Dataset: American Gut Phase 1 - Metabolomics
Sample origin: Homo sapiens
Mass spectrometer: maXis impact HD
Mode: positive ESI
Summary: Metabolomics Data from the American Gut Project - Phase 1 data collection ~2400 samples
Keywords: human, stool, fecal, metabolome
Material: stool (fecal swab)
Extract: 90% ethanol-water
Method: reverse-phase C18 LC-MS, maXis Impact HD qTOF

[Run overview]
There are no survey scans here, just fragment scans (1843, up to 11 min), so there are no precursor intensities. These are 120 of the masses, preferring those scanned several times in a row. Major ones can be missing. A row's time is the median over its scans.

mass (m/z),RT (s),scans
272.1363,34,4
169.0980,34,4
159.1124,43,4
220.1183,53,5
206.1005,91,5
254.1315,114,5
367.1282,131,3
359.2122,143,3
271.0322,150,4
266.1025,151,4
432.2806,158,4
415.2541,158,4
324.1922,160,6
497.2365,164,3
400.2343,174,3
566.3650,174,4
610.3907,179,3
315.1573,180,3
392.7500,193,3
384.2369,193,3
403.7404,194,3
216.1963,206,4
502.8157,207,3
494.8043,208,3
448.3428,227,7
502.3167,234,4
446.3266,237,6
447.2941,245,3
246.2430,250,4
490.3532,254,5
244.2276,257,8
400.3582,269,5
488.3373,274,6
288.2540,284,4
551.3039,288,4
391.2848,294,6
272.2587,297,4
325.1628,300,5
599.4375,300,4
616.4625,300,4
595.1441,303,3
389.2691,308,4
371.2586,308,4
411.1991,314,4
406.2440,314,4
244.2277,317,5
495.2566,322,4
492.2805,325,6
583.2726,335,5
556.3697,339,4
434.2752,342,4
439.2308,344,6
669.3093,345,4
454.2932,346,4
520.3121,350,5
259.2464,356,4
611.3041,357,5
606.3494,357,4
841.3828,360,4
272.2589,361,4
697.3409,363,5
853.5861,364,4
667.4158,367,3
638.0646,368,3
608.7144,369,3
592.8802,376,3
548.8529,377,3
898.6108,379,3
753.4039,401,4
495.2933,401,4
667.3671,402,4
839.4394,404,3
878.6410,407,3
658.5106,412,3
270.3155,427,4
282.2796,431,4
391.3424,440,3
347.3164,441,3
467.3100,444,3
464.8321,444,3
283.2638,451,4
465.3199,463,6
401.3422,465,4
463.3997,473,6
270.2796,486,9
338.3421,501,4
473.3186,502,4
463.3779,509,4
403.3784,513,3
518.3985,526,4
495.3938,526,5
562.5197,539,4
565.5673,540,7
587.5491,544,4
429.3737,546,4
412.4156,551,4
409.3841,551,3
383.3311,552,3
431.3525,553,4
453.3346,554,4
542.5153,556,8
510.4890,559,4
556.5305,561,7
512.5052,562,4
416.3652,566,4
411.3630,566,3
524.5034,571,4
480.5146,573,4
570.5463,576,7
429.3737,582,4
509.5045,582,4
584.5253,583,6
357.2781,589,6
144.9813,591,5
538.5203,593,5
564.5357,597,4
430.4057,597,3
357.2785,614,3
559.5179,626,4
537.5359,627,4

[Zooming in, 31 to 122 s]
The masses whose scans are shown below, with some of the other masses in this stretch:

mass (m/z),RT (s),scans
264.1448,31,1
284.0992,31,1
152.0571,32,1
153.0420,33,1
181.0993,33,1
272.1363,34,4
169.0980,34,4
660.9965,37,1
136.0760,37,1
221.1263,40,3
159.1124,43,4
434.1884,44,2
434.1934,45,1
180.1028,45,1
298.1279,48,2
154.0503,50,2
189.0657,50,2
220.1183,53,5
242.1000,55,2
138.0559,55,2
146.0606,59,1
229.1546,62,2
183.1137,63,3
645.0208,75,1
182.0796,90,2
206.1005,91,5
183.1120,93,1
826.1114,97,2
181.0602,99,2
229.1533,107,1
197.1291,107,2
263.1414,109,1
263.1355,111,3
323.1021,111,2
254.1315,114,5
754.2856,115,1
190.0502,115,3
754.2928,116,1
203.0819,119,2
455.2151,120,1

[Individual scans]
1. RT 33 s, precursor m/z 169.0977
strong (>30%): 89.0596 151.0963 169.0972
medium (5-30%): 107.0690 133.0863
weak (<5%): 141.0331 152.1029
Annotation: Ion formula probably C8H13N2O2+. A better scan would help confirm this. Some main peaks are unassigned, so the spectrum may be mixed.

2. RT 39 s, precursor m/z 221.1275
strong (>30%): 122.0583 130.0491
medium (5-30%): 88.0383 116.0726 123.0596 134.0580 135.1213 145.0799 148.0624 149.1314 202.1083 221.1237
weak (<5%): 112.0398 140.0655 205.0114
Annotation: Ion formula probably C10H18N2NaO2+. A better scan would help confirm this. (p = 0.78)

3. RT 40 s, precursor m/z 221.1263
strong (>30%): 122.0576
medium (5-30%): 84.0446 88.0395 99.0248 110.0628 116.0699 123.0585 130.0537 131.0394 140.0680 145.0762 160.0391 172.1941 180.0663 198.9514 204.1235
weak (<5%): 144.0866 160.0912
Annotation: Ion formula C10H18N2NaO2+; adduct and structure open. A better scan would help confirm this. (p = 0.96)

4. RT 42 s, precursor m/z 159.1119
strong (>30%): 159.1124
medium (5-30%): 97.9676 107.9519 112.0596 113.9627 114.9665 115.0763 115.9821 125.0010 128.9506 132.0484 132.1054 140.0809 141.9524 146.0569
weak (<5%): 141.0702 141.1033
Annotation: Ion formula probably C7H15N2O2+. A better scan would help confirm this.

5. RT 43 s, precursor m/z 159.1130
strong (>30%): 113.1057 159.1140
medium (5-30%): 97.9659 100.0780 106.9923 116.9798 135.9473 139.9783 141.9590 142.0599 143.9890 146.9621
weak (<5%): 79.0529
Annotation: Ion formula C7H15N2O2+; adduct and structure open. A better scan would help confirm this.

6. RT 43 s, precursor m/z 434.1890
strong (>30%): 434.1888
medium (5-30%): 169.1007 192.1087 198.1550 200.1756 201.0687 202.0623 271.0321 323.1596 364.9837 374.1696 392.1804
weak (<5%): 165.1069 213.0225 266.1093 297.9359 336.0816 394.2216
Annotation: Losses from the precursor: C2H4O2 to 374.1696. Low-mass fragments fit 169.1007 C13H13+.

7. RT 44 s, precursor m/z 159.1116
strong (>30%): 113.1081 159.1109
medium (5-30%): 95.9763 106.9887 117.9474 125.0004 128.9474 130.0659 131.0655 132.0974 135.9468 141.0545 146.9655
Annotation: Low-mass fragments fit 113.1081 C6H13N2+.

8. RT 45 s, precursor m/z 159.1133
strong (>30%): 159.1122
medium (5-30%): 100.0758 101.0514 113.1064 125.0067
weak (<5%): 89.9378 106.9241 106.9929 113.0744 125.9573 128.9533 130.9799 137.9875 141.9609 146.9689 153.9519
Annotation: Ion formula C7H15N2O2+; adduct and structure open. A better scan would help confirm this.

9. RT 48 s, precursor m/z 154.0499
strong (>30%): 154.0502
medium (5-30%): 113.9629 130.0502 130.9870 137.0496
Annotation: Ion formula probably C7H8NO3+.

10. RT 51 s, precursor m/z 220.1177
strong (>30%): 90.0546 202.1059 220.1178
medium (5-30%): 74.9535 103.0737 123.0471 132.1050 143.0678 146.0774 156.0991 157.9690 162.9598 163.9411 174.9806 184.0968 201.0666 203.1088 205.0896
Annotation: Losses from the precursor: 2 H2O to 184.0968. Assigned ions: 184.0968 C9H14NO3+, 90.0546 C3H8NO2+. Ion formula C9H18NO5+; adduct and structure open.

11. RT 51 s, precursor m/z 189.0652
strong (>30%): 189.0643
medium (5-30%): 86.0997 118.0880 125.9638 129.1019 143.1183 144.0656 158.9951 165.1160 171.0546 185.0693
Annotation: Losses from the precursor: H2O to 171.0546. Low-mass fragments fit 144.0656 C6H10NO3+.

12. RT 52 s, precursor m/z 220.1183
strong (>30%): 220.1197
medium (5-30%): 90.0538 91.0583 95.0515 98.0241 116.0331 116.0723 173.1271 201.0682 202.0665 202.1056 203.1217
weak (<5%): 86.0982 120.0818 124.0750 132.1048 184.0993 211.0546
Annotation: Not annotated.

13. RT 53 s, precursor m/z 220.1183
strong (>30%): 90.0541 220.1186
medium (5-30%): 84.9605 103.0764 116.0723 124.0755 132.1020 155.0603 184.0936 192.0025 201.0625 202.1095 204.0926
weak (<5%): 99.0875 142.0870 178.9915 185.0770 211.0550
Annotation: Peaks explained: 124.0755 C7H10NO+, 90.0541 C3H8NO2+. Tentatively pantothenic acid, CC(C)(CO)C(O)C(=O)NCCC(=O)O (C9H17NO5, [M+H]+).

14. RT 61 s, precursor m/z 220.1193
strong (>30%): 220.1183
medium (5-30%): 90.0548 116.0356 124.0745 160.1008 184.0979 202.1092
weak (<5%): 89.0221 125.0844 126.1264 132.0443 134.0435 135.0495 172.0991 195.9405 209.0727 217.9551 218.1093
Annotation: Losses from the precursor: H2O to 202.1092, 2 H2O to 184.0979. Ion formula C9H18NO5+; adduct and structure open. A better scan would help confirm this.

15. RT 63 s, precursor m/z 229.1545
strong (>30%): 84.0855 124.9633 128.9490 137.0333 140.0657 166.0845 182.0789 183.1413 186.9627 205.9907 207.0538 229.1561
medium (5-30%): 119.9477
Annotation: Ion formula C11H21N2O3+; adduct and structure open. A better scan would help confirm this. Some main peaks are unassigned, so the spectrum may be mixed.

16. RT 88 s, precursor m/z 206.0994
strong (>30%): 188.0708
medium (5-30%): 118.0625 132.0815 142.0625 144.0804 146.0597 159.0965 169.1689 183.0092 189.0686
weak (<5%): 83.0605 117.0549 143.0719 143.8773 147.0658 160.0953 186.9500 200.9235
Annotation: Low-mass fragments fit 144.0804 C10H10N+, 132.0815 C9H10N+.

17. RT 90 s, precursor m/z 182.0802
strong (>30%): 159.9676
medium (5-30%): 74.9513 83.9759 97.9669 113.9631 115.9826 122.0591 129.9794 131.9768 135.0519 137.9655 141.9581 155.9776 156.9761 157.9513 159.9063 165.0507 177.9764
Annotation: Likely inorganic or metal-containing ion. (p = 0.80)

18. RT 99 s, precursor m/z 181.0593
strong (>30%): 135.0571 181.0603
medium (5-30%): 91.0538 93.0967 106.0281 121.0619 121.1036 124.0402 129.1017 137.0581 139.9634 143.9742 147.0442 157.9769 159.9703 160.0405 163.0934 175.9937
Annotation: Unknown.

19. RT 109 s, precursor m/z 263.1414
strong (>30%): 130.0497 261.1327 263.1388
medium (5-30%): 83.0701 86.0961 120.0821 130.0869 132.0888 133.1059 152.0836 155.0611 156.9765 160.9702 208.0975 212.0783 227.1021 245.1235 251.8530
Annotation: Ion formula probably C11H23N2O3S+. A better scan would help confirm this.

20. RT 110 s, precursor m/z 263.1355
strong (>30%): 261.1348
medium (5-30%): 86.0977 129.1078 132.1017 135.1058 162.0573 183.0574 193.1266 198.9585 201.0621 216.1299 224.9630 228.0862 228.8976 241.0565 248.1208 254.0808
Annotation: Ion formula probably C12H20N2NaO3+. This ion alone may not settle the call.

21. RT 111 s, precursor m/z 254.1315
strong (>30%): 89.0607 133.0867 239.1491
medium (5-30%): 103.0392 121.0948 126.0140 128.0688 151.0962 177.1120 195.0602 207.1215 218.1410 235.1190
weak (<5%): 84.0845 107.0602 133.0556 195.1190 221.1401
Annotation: Unknown.

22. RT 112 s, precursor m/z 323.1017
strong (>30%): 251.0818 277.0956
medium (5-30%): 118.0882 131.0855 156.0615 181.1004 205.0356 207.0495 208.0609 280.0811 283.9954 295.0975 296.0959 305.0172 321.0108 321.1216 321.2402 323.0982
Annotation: Losses from the precursor: CH2O2 to 277.0956. Ion formula probably C18H15N2O4+. A better scan would help confirm this. (p = 0.76)

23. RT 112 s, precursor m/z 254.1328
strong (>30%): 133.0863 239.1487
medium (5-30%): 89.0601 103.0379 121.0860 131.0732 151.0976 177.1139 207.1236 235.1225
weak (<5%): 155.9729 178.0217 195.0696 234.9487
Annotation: Low-mass fragments fit 121.0860 C5H13O3+.

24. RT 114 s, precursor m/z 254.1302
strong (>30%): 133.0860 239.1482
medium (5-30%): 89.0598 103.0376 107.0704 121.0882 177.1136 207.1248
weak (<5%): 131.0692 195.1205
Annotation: No confident match or formula.

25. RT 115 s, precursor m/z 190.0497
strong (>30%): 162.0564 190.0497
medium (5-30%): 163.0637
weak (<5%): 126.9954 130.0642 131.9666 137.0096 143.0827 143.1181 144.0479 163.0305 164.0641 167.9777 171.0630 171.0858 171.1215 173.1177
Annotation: Ion formula C10H8NO3+; adduct and structure open. A better scan would help confirm this.

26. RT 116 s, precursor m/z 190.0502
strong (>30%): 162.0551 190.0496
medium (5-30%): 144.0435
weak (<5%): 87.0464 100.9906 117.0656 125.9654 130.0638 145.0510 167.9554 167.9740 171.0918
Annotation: Losses from the precursor: CO to 162.0551, CH2O2 to 144.0435. C10H8NO3+; most likely C10H7NO3 as [M+H]+. No structure assigned. A better scan would help confirm this. (p = 0.93).
Chance of each structure for C10H7NO3 [M+H]+:
Kynurenic acid, O=C(O)c1cc(=O)c2ccccc2[nH]1 45%
8-hydroxy-2-quinolinecarboxylic acid, O=C(O)c1ccc2cccc(O)c2n1 6%
other 49%

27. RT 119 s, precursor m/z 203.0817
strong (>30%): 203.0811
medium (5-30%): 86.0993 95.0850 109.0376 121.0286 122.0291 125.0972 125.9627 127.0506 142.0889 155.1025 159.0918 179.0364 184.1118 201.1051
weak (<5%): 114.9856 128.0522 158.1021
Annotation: Losses from the precursor: CO2 to 159.0918. Ion formula probably C11H11N2O2+.

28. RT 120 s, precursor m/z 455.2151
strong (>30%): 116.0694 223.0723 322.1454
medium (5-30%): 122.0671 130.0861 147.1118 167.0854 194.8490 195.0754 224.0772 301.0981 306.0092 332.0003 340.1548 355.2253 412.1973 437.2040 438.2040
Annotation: Losses from the precursor: H2O to 437.2040. Ion formula probably C20H31N4O8+. This spectrum alone may not be enough to confirm it. (p = 0.51)

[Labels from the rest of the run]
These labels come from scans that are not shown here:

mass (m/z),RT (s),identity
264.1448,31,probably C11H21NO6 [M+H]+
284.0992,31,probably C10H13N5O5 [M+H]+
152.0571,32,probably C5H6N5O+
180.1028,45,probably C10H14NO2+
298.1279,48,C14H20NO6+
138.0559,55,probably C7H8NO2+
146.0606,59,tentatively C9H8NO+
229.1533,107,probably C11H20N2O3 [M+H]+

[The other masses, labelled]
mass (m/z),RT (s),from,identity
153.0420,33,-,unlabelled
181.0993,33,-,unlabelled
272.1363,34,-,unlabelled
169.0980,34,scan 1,tentatively C8H13N2O2+ (the spectrum may be mixed)
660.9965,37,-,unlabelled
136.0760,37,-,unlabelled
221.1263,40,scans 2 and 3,tentatively C10H18N2NaO2+
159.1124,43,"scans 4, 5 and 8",tentatively C7H15N2O2+
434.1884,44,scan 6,unlabelled
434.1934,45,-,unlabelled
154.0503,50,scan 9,tentatively C7H8NO3+
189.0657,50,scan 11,unlabelled
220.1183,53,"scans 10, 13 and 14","tentatively pantothenic acid, C9H17NO5 [M+H]+"
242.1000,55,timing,probably [M+Na]+ of the molecule that gives 220.1183 (tentatively pantothenic acid)
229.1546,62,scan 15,probably C11H21N2O3+ (the spectrum may be mixed)
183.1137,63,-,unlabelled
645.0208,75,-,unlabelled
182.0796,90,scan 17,probably an inorganic or metal-containing ion
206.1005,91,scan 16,unlabelled
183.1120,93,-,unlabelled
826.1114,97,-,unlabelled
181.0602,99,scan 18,unlabelled
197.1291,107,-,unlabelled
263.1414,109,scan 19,tentatively C11H23N2O3S+
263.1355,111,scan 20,tentatively C12H20N2NaO3+
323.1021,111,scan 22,tentatively C18H15N2O4+
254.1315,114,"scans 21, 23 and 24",unlabelled
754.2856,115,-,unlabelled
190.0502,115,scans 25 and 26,probably C10H7NO3 [M+H]+
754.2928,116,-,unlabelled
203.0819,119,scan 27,tentatively C11H11N2O2+
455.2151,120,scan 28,tentatively C20H31N4O8+

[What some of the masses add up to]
- At 53 s, 2 masses probably come from one molecule, tentatively pantothenic acid (C9H17NO5): 220.1183 [M+H]+ and 242.1000 [M+Na]+.